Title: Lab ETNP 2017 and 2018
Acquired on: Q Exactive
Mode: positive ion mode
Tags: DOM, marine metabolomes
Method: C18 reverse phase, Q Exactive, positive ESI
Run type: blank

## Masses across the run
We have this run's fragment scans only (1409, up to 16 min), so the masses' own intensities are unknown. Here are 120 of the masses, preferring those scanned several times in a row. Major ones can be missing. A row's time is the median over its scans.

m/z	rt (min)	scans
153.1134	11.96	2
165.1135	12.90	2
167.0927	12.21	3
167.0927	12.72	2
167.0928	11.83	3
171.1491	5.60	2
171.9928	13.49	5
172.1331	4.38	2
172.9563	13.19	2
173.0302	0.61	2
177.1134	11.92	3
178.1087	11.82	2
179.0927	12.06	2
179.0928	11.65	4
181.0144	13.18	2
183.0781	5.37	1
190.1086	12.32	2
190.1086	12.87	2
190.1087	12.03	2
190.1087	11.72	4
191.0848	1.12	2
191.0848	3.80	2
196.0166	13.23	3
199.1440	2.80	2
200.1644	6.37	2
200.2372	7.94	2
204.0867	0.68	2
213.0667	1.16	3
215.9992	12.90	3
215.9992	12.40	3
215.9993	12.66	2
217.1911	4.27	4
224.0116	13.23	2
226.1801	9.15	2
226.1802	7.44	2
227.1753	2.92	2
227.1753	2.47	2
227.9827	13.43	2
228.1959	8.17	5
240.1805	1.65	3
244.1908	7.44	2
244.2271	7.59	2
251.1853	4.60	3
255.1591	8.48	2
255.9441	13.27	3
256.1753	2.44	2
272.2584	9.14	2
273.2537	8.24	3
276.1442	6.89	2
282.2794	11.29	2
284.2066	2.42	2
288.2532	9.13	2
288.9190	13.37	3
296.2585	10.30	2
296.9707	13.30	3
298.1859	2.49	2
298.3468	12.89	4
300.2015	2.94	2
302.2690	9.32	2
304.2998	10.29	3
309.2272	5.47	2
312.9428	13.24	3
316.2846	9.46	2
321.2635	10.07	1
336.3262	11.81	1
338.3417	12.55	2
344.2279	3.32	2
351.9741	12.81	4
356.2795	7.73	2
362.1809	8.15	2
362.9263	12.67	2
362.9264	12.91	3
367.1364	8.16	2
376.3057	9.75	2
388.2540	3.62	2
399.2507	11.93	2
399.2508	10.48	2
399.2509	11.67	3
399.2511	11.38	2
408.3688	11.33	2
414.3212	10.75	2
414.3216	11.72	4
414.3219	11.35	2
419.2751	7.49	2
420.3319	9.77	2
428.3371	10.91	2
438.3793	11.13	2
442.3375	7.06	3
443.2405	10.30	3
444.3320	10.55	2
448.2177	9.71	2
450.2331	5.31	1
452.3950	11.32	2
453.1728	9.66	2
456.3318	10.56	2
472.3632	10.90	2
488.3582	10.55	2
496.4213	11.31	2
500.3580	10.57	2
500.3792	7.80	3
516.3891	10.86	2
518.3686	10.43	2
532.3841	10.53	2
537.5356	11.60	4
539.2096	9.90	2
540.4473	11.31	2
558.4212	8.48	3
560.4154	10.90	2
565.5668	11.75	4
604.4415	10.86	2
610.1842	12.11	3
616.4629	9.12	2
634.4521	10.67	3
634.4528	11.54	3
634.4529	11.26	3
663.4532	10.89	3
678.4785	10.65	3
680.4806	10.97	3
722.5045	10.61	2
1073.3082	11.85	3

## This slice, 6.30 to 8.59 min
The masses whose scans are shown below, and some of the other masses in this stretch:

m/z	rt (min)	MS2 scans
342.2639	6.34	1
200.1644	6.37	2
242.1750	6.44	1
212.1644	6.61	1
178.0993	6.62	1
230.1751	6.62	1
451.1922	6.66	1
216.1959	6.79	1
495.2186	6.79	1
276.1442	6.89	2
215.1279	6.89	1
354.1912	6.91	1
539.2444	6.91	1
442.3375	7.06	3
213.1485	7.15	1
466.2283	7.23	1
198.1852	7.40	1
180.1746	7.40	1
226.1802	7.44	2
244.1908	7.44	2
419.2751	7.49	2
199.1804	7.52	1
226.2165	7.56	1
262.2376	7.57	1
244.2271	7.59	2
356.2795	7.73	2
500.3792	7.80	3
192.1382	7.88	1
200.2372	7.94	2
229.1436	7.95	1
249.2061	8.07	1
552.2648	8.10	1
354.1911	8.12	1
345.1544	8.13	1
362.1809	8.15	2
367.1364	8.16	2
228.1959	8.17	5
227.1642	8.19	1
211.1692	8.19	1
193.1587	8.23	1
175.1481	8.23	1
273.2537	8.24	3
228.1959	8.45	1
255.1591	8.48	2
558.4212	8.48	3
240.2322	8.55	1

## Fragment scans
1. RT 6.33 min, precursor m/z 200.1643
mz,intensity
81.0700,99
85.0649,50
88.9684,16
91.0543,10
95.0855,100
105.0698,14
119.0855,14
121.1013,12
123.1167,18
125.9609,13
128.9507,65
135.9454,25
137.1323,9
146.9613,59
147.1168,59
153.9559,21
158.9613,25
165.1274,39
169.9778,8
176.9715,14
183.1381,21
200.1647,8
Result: Ion formula C11H22NO2+; adduct and structure open. (p = 0.96).
Assigned peaks: m/z 200.1647 C11H22NO2+ precursor | m/z 183.1381 C11H19O2+ | m/z 165.1274 C11H17O+ | m/z 147.1168 C11H15+ | m/z 137.1323 C10H17+ | m/z 123.1167 C9H15+ | m/z 121.1013 C9H13+ | m/z 119.0855 C9H11+ | m/z 105.0698 C8H9+ | m/z 95.0855 C7H11+ | m/z 91.0543 C7H7+ | m/z 85.0649 C5H9O+ | m/z 81.0700 C6H9+

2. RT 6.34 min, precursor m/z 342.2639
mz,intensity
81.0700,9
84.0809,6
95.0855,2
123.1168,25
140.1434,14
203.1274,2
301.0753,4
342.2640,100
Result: Ion formula C19H36NO4+; adduct and structure open. (p = 1.00). Likely class: Fatty Acyls.
Assigned peaks: m/z 342.2640 C19H36NO4+ precursor | m/z 203.1274 C10H19O4+ | m/z 140.1434 C9H18N+ | m/z 123.1168 C9H15+ | m/z 95.0855 C7H11+ | m/z 84.0809 C5H10N+ | m/z 81.0700 C6H9+

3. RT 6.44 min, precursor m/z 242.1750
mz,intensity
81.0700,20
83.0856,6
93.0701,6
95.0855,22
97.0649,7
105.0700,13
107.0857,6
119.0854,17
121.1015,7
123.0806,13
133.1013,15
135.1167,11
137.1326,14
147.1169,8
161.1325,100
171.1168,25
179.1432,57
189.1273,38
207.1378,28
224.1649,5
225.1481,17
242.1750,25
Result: Ion formula C13H24NO3+; adduct and structure open. (p = 0.99).
Assigned peaks: m/z 242.1750 C13H24NO3+ precursor | m/z 225.1481 C13H21O3+ | m/z 224.1649 C13H22NO2+ | m/z 207.1378 C13H19O2+ | m/z 189.1273 C13H17O+ | m/z 179.1432 C12H19O+ | m/z 171.1168 C13H15+ | m/z 161.1325 C12H17+ | m/z 147.1169 C11H15+ | m/z 137.1326 C10H17+ | m/z 135.1167 C10H15+ | m/z 133.1013 C10H13+ | m/z 123.0806 C8H11O+ | m/z 121.1015 C9H13+ | m/z 119.0854 C9H11+ | m/z 107.0857 C8H11+ | m/z 105.0700 C8H9+ | m/z 97.0649 C6H9O+ | m/z 95.0855 C7H11+ | m/z 93.0701 C7H9+ | m/z 83.0856 C6H11+ | m/z 81.0700 C6H9+

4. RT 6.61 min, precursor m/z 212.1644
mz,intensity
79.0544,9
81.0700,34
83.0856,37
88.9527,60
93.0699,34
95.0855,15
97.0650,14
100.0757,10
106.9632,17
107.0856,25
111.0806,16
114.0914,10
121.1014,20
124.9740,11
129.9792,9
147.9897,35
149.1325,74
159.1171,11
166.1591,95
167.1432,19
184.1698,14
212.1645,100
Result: Ion formula C12H22NO2+; adduct and structure open. (p = 1.00).
Ranked candidates: azacyclotridecane-2,13-dione, O=C1CCCCCCCCCCC(=O)N1 as [M+H]+ 16% | 12-amino-12-oxododecanoic acid, NC(=O)CCCCCCCCCCC(=O)O as [M+H-H2O]+ (in silico) 9% | not listed 75%
Assigned peaks: m/z 212.1645 C12H22NO2+ precursor | m/z 184.1698 C11H22NO+ | m/z 167.1432 C11H19O+ | m/z 166.1591 C11H20N+ | m/z 159.1171 C12H15+ | m/z 149.1325 C11H17+ | m/z 121.1014 C9H13+ | m/z 114.0914 C6H12NO+ | m/z 111.0806 C7H11O+ | m/z 107.0856 C8H11+ | m/z 100.0757 C5H10NO+ | m/z 97.0650 C6H9O+ | m/z 95.0855 C7H11+ | m/z 93.0699 C7H9+ | m/z 83.0856 C6H11+ | m/z 81.0700 C6H9+ | m/z 79.0544 C6H7+

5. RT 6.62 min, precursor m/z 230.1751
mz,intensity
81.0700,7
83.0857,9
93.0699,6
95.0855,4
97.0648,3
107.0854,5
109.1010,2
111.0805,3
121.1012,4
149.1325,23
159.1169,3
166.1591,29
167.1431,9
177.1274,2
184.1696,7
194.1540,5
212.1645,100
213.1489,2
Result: Likely formula C12H23NO3 ([M+H]+, ion C12H24NO3+). (p = 0.98). Likely class: Fatty Acyls.
Ranked candidates for C12H23NO3 [M+H]+: 12-amino-12-oxododecanoic acid, NC(=O)CCCCCCCCCCC(=O)O (in silico) 21% | not listed 79%
Assigned peaks: m/z 212.1645 C12H22NO2+ | m/z 194.1540 C12H20NO+ | m/z 184.1696 C11H22NO+ | m/z 167.1431 C11H19O+ | m/z 166.1591 C11H20N+ | m/z 149.1325 C11H17+ | m/z 107.0854 C8H11+ | m/z 93.0699 C7H9+ | m/z 83.0857 C6H11+ | m/z 81.0700 C6H9+

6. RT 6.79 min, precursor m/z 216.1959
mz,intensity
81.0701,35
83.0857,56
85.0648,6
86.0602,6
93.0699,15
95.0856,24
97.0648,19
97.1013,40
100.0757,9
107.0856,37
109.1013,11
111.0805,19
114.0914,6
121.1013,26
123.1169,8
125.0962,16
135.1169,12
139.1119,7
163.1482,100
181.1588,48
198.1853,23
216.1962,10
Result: Ion formula C12H26NO2+; adduct and structure open. (p = 1.00).
Assigned peaks: m/z 216.1962 C12H26NO2+ precursor | m/z 198.1853 C12H24NO+ | m/z 181.1588 C12H21O+ | m/z 163.1482 C12H19+ | m/z 139.1119 C9H15O+ | m/z 135.1169 C10H15+ | m/z 123.1169 C9H15+ | m/z 121.1013 C9H13+ | m/z 114.0914 C6H12NO+ | m/z 111.0805 C7H11O+ | m/z 109.1013 C8H13+ | m/z 107.0856 C8H11+ | m/z 100.0757 C5H10NO+ | m/z 97.1013 C7H13+ | m/z 97.0648 C6H9O+ | m/z 95.0856 C7H11+ | m/z 93.0699 C7H9+ | m/z 86.0602 C4H8NO+ | m/z 85.0648 C5H9O+ | m/z 83.0857 C6H11+ | m/z 81.0701 C6H9+

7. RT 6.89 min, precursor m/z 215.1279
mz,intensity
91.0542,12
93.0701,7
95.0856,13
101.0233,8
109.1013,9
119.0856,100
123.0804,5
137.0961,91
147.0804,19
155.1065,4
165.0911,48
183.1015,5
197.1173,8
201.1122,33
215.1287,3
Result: Likely formula C11H18O4 ([M+H]+, ion C11H19O4+). (p = 0.99).
Ranked candidates for C11H18O4 [M+H]+: 3-cyclohexyl-4-methoxy-4-oxobutanoic acid, COC(=O)C(CC(=O)O)C1CCCCC1 8% | 2-(cyclohexylmethyl)-3-methoxy-3-oxopropanoic acid, COC(=O)C(CC1CCCCC1)C(=O)O 4% | not listed 88%
Assigned peaks: m/z 215.1287 C11H19O4+ precursor | m/z 201.1122 C10H17O4+ | m/z 197.1173 C11H17O3+ | m/z 183.1015 C10H15O3+ | m/z 165.0911 C10H13O2+ | m/z 147.0804 C10H11O+ | m/z 137.0961 C9H13O+ | m/z 123.0804 C8H11O+ | m/z 119.0856 C9H11+ | m/z 109.1013 C8H13+ | m/z 101.0233 C4H5O3+ | m/z 95.0856 C7H11+ | m/z 93.0701 C7H9+ | m/z 91.0542 C7H7+

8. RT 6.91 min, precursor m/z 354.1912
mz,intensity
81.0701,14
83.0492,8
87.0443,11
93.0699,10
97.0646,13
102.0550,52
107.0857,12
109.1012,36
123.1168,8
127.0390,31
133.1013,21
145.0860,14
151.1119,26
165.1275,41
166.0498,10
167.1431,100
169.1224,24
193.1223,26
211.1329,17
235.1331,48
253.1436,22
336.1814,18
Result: Ion formula C18H28NO6+; adduct and structure open. (p = 0.99). Likely class: Carboxylic acids and derivatives.
Assigned peaks: m/z 336.1814 C18H26NO5+ | m/z 253.1436 C14H21O4+ | m/z 235.1331 C14H19O3+ | m/z 211.1329 C12H19O3+ | m/z 193.1223 C12H17O2+ | m/z 169.1224 C10H17O2+ | m/z 167.1431 C11H19O+ | m/z 166.0498 C8H8NO3+ | m/z 165.1275 C11H17O+ | m/z 151.1119 C10H15O+ | m/z 145.0860 C7H13O3+ | m/z 133.1013 C10H13+ | m/z 127.0390 C6H7O3+ | m/z 123.1168 C9H15+ | m/z 109.1012 C8H13+ | m/z 107.0857 C8H11+ | m/z 102.0550 C4H8NO2+ | m/z 97.0646 C6H9O+ | m/z 93.0699 C7H9+ | m/z 87.0443 C4H7O2+ | m/z 83.0492 C5H7O+ | m/z 81.0701 C6H9+

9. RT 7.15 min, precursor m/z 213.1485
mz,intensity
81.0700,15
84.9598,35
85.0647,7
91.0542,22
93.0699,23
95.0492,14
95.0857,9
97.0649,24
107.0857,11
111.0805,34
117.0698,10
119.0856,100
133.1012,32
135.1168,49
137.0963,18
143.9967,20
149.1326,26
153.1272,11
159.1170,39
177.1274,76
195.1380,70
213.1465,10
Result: Likely formula C12H20O3 ([M+H]+, ion C12H21O3+). (p = 0.88).
Assigned peaks: m/z 213.1465 C12H21O3+ precursor | m/z 195.1380 C12H19O2+ | m/z 177.1274 C12H17O+ | m/z 159.1170 C12H15+ | m/z 153.1272 C10H17O+ | m/z 149.1326 C11H17+ | m/z 137.0963 C9H13O+ | m/z 135.1168 C10H15+ | m/z 133.1012 C10H13+ | m/z 119.0856 C9H11+ | m/z 117.0698 C9H9+ | m/z 111.0805 C7H11O+ | m/z 107.0857 C8H11+ | m/z 97.0649 C6H9O+ | m/z 95.0857 C7H11+ | m/z 95.0492 C6H7O+ | m/z 93.0699 C7H9+ | m/z 91.0542 C7H7+ | m/z 85.0647 C5H9O+ | m/z 81.0700 C6H9+

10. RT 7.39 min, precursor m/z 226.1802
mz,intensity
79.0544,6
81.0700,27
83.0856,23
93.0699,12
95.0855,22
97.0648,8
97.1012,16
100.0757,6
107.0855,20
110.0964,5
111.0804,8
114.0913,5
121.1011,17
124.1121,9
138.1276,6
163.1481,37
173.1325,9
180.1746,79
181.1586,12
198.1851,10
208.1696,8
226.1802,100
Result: Level 3: related to the [M+H-H2O]+ ion of Brassylic acid, O=C(O)CCCCCCCCCCCC(=O)O, with +HN -O (-0.9840 Da). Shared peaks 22, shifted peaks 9. Ion formula C13H24NO2+. Suggests O replaced by NH (such as acid to amide). Treat the relationship as a lead only.
Assigned peaks: m/z 226.1802 C13H24NO2+ precursor | m/z 208.1696 C13H22NO+ | m/z 181.1586 C12H21O+ | m/z 180.1746 C12H22N+ | m/z 173.1325 C13H17+ | m/z 163.1481 C12H19+ | m/z 138.1276 C9H16N+ | m/z 124.1121 C8H14N+ | m/z 121.1011 C9H13+ | m/z 114.0913 C6H12NO+ | m/z 111.0804 C7H11O+ | m/z 110.0964 C7H12N+ | m/z 107.0855 C8H11+ | m/z 100.0757 C5H10NO+ | m/z 97.1012 C7H13+ | m/z 97.0648 C6H9O+ | m/z 95.0855 C7H11+ | m/z 93.0699 C7H9+ | m/z 83.0856 C6H11+ | m/z 81.0700 C6H9+ | m/z 79.0544 C6H7+

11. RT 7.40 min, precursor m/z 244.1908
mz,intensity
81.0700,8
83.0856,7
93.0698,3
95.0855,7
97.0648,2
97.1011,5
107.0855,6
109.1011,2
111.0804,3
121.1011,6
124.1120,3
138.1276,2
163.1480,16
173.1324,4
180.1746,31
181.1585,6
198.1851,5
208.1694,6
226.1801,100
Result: Likely formula C13H25NO3 ([M+H]+, ion C13H26NO3+). (p = 0.99). Likely class: Fatty Acyls.
Ranked candidates for C13H25NO3 [M+H]+: 13-amino-13-oxotridecanoic acid, NC(=O)CCCCCCCCCCCC(=O)O (in silico) 21% | not listed 79%
Assigned peaks: m/z 226.1801 C13H24NO2+ | m/z 208.1694 C13H22NO+ | m/z 198.1851 C12H24NO+ | m/z 181.1585 C12H21O+ | m/z 180.1746 C12H22N+ | m/z 173.1324 C13H17+ | m/z 163.1480 C12H19+ | m/z 121.1011 C9H13+ | m/z 107.0855 C8H11+ | m/z 97.1011 C7H13+ | m/z 95.0855 C7H11+ | m/z 83.0856 C6H11+ | m/z 81.0700 C6H9+

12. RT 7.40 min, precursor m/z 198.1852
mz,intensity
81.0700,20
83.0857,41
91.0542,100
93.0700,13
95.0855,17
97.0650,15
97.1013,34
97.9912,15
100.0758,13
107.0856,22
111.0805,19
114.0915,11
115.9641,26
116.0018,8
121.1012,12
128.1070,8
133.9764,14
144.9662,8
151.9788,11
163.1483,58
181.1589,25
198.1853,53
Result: Ion formula C12H24NO+; adduct and structure open. (p = 1.00).
Assigned peaks: m/z 198.1853 C12H24NO+ precursor | m/z 181.1589 C12H21O+ | m/z 163.1483 C12H19+ | m/z 128.1070 C7H14NO+ | m/z 121.1012 C9H13+ | m/z 114.0915 C6H12NO+ | m/z 111.0805 C7H11O+ | m/z 107.0856 C8H11+ | m/z 100.0758 C5H10NO+ | m/z 97.1013 C7H13+ | m/z 97.0650 C6H9O+ | m/z 95.0855 C7H11+ | m/z 93.0700 C7H9+ | m/z 91.0542 C7H7+ | m/z 83.0857 C6H11+ | m/z 81.0700 C6H9+

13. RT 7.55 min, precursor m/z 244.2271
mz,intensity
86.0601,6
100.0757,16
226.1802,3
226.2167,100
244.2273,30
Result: Likely formula C14H29NO2 ([M+H]+, ion C14H30NO2+). (p = 0.95).
Assigned peaks: m/z 244.2273 C14H30NO2+ precursor | m/z 226.2167 C14H28NO+ | m/z 100.0757 C5H10NO+ | m/z 86.0601 C4H8NO+

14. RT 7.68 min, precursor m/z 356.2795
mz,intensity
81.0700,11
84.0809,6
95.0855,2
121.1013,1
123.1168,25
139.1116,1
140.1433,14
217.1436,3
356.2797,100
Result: Ion formula C20H38NO4+; adduct and structure open. (p = 1.00). Likely class: Fatty Acyls.
Assigned peaks: m/z 356.2797 C20H38NO4+ precursor | m/z 217.1436 C11H21O4+ | m/z 140.1433 C9H18N+ | m/z 139.1116 C9H15O+ | m/z 123.1168 C9H15+ | m/z 121.1013 C9H13+ | m/z 95.0855 C7H11+ | m/z 84.0809 C5H10N+ | m/z 81.0700 C6H9+

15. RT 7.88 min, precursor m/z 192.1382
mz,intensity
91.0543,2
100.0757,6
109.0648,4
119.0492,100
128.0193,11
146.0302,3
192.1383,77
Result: Ion formula C12H18NO+; adduct and structure open. (p = 1.00). Likely class: Benzene and substituted derivatives.
Assigned peaks: m/z 192.1383 C12H18NO+ precursor | m/z 119.0492 C8H7O+ | m/z 100.0757 C5H10NO+

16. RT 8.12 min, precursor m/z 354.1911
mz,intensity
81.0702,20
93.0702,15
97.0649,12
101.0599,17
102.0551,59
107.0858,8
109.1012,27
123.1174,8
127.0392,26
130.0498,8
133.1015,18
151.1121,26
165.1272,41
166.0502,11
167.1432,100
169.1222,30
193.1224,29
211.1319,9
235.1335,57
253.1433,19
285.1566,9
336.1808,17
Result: Ion formula C18H28NO6+; adduct and structure open. (p = 0.99). Likely class: Carboxylic acids and derivatives.
Assigned peaks: m/z 336.1808 C18H26NO5+ | m/z 253.1433 C14H21O4+ | m/z 235.1335 C14H19O3+ | m/z 193.1224 C12H17O2+ | m/z 169.1222 C10H17O2+ | m/z 167.1432 C11H19O+ | m/z 166.0502 C8H8NO3+ | m/z 165.1272 C11H17O+ | m/z 151.1121 C10H15O+ | m/z 133.1015 C10H13+ | m/z 130.0498 C5H8NO3+ | m/z 127.0392 C6H7O3+ | m/z 123.1174 C9H15+ | m/z 109.1012 C8H13+ | m/z 107.0858 C8H11+ | m/z 102.0551 C4H8NO2+ | m/z 101.0599 C5H9O2+ | m/z 97.0649 C6H9O+ | m/z 93.0702 C7H9+ | m/z 81.0702 C6H9+

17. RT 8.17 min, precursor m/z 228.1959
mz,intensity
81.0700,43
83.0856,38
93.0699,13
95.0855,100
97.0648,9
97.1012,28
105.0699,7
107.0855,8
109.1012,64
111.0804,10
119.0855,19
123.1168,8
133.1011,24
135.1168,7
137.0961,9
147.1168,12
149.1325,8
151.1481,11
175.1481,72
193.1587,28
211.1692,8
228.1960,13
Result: Ion formula C13H26NO2+; adduct and structure open. (p = 1.00). Likely class: Fatty Acyls.
Assigned peaks: m/z 228.1960 C13H26NO2+ precursor | m/z 211.1692 C13H23O2+ | m/z 193.1587 C13H21O+ | m/z 175.1481 C13H19+ | m/z 151.1481 C11H19+ | m/z 149.1325 C11H17+ | m/z 147.1168 C11H15+ | m/z 135.1168 C10H15+ | m/z 133.1011 C10H13+ | m/z 123.1168 C9H15+ | m/z 119.0855 C9H11+ | m/z 111.0804 C7H11O+ | m/z 109.1012 C8H13+ | m/z 107.0855 C8H11+ | m/z 105.0699 C8H9+ | m/z 97.1012 C7H13+ | m/z 97.0648 C6H9O+ | m/z 95.0855 C7H11+ | m/z 93.0699 C7H9+ | m/z 83.0856 C6H11+ | m/z 81.0700 C6H9+

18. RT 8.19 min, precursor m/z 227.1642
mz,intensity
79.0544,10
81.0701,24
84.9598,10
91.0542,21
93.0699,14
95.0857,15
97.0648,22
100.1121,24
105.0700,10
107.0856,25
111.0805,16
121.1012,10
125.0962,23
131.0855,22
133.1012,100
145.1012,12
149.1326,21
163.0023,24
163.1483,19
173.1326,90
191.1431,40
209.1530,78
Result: Ion formula C13H23O3+; adduct and structure open. (p = 1.00).
Assigned peaks: m/z 209.1530 C13H21O2+ | m/z 191.1431 C13H19O+ | m/z 173.1326 C13H17+ | m/z 163.1483 C12H19+ | m/z 149.1326 C11H17+ | m/z 145.1012 C11H13+ | m/z 133.1012 C10H13+ | m/z 131.0855 C10H11+ | m/z 125.0962 C8H13O+ | m/z 121.1012 C9H13+ | m/z 111.0805 C7H11O+ | m/z 107.0856 C8H11+ | m/z 105.0700 C8H9+ | m/z 97.0648 C6H9O+ | m/z 95.0857 C7H11+ | m/z 93.0699 C7H9+ | m/z 91.0542 C7H7+ | m/z 81.0701 C6H9+ | m/z 79.0544 C6H7+

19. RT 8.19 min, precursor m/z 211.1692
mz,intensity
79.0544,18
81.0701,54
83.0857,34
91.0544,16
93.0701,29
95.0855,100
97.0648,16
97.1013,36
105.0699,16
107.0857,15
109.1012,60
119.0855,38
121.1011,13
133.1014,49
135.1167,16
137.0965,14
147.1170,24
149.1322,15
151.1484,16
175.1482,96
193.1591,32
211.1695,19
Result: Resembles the [M+H-H2O]+ spectrum of 3-hydroxylauric acid (CCCCCCCCCC(O)CC(=O)O, m/z 199.1693); the precursor differs by +C. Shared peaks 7, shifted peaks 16. Ion formula C13H23O2+. The link is tentative.
Assigned peaks: m/z 211.1695 C13H23O2+ precursor | m/z 193.1591 C13H21O+ | m/z 175.1482 C13H19+ | m/z 151.1484 C11H19+ | m/z 149.1322 C11H17+ | m/z 147.1170 C11H15+ | m/z 137.0965 C9H13O+ | m/z 135.1167 C10H15+ | m/z 133.1014 C10H13+ | m/z 121.1011 C9H13+ | m/z 109.1012 C8H13+ | m/z 107.0857 C8H11+ | m/z 105.0699 C8H9+ | m/z 97.1013 C7H13+ | m/z 97.0648 C6H9O+ | m/z 95.0855 C7H11+ | m/z 93.0701 C7H9+ | m/z 91.0544 C7H7+ | m/z 83.0857 C6H11+ | m/z 81.0701 C6H9+ | m/z 79.0544 C6H7+

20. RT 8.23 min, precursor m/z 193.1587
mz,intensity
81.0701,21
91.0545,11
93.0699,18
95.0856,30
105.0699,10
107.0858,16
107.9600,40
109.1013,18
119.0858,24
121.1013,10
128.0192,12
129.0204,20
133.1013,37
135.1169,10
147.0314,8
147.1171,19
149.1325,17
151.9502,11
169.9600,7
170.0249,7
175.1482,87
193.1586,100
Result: Ion formula C13H21O+; adduct and structure open. May be an in-source fragment. (p = 1.00).
Assigned peaks: m/z 193.1586 C13H21O+ precursor | m/z 175.1482 C13H19+ | m/z 149.1325 C11H17+ | m/z 147.1171 C11H15+ | m/z 135.1169 C10H15+ | m/z 133.1013 C10H13+ | m/z 121.1013 C9H13+ | m/z 119.0858 C9H11+ | m/z 109.1013 C8H13+ | m/z 107.0858 C8H11+ | m/z 105.0699 C8H9+ | m/z 95.0856 C7H11+ | m/z 93.0699 C7H9+ | m/z 91.0545 C7H7+ | m/z 81.0701 C6H9+

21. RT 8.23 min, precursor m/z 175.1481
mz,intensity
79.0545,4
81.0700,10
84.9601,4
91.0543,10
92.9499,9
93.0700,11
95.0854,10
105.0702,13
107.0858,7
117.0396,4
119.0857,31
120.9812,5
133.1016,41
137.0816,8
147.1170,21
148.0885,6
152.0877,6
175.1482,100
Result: Ion formula C13H19+; adduct and structure open. (p = 1.00).
Assigned peaks: m/z 175.1482 C13H19+ precursor | m/z 147.1170 C11H15+ | m/z 133.1016 C10H13+ | m/z 119.0857 C9H11+ | m/z 107.0858 C8H11+ | m/z 105.0702 C8H9+ | m/z 95.0854 C7H11+ | m/z 93.0700 C7H9+ | m/z 91.0543 C7H7+ | m/z 81.0700 C6H9+ | m/z 79.0545 C6H7+

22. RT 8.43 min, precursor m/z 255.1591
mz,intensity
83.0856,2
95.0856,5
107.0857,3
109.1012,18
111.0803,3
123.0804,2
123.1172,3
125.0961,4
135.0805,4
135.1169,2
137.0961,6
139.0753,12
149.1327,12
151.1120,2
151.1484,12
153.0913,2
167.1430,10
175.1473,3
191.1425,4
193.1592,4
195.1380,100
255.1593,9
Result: Ion formula C14H23O4+; adduct and structure open. (p = 0.99).
Assigned peaks: m/z 255.1593 C14H23O4+ precursor | m/z 195.1380 C12H19O2+ | m/z 167.1430 C11H19O+ | m/z 151.1484 C11H19+ | m/z 149.1327 C11H17+ | m/z 139.0753 C8H11O2+ | m/z 137.0961 C9H13O+ | m/z 135.0805 C9H11O+ | m/z 125.0961 C8H13O+ | m/z 109.1012 C8H13+ | m/z 95.0856 C7H11+

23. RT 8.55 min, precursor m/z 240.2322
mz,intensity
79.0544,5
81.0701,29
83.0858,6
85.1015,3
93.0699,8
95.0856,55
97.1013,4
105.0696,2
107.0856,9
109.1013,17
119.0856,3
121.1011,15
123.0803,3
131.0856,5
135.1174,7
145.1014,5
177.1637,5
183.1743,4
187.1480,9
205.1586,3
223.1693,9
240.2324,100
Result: Ion formula C15H30NO+; adduct and structure open. (p = 0.99).
Assigned peaks: m/z 240.2324 C15H30NO+ precursor | m/z 183.1743 C12H23O+ | m/z 177.1637 C13H21+ | m/z 123.0803 C8H11O+ | m/z 121.1011 C9H13+ | m/z 119.0856 C9H11+ | m/z 109.1013 C8H13+ | m/z 107.0856 C8H11+ | m/z 105.0696 C8H9+ | m/z 97.1013 C7H13+ | m/z 95.0856 C7H11+ | m/z 93.0699 C7H9+ | m/z 85.1015 C6H13+ | m/z 83.0858 C6H11+ | m/z 81.0701 C6H9+ | m/z 79.0544 C6H7+

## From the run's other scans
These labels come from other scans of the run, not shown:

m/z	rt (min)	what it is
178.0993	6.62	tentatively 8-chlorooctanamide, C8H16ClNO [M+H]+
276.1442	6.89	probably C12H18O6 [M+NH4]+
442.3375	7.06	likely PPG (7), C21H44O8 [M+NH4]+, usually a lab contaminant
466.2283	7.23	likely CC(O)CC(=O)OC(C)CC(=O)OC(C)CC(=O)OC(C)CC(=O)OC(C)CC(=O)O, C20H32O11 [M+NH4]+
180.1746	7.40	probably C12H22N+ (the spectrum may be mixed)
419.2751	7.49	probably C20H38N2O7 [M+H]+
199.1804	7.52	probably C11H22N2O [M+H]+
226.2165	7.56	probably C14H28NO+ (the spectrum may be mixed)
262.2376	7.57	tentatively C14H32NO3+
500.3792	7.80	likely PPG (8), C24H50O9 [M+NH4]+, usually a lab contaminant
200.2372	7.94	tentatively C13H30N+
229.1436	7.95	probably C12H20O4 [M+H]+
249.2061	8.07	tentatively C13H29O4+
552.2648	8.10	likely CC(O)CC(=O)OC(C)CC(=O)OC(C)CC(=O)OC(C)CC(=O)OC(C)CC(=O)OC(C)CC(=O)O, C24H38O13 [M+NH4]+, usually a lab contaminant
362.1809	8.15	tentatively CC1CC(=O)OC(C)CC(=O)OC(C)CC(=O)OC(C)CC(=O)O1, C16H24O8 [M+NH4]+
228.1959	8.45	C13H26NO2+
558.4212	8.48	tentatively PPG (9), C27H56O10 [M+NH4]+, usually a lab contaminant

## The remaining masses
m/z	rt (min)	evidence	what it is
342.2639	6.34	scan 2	C19H36NO4+
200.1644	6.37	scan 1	C11H22NO2+
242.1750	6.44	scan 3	C13H24NO3+
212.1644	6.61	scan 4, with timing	probably [M+H-H2O]+ of the molecule that gives 230.1751 (C12H23NO3)
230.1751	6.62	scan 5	probably C12H23NO3 [M+H]+
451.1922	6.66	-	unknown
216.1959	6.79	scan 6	C12H26NO2+
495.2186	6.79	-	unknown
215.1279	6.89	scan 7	probably C11H18O4 [M+H]+
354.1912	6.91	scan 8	C18H28NO6+
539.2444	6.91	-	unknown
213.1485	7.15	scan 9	probably C12H20O3 [M+H]+
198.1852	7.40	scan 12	C12H24NO+
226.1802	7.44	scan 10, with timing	probably [M+H-H2O]+ of the molecule that gives 244.1908 (C13H25NO3)
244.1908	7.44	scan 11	probably C13H25NO3 [M+H]+
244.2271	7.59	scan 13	probably C14H29NO2 [M+H]+
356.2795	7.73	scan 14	C20H38NO4+
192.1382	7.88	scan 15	C12H18NO+
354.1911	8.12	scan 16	C18H28NO6+
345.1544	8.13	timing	probably [M+H]+ of the molecule that gives 362.1809 (tentatively CC1CC(=O)OC(C)CC(=O)OC(C)CC(=O)OC(C)CC(=O)O1)
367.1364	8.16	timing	probably [M+Na]+ of the molecule that gives 362.1809 (tentatively CC1CC(=O)OC(C)CC(=O)OC(C)CC(=O)OC(C)CC(=O)O1)
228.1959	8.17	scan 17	C13H26NO2+
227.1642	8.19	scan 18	C13H23O3+
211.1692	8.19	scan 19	C13H23O2+
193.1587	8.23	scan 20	C13H21O+
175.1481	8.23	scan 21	C13H19+
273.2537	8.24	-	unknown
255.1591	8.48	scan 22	C14H23O4+
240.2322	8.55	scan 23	C15H30NO+

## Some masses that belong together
- At 6.62 min, 2 masses probably come from one molecule, C12H23NO3: 230.1751 [M+H]+ and 212.1644 [M+H-H2O]+.
- At 7.44 min, 2 masses probably come from one molecule, C13H25NO3: 244.1908 [M+H]+ and 226.1802 [M+H-H2O]+.
- At 8.15 min, 3 masses probably come from one molecule, tentatively CC1CC(=O)OC(C)CC(=O)OC(C)CC(=O)OC(C)CC(=O)O1 (C16H24O8): 362.1809 [M+NH4]+, 345.1544 [M+H]+ and 367.1364 [M+Na]+.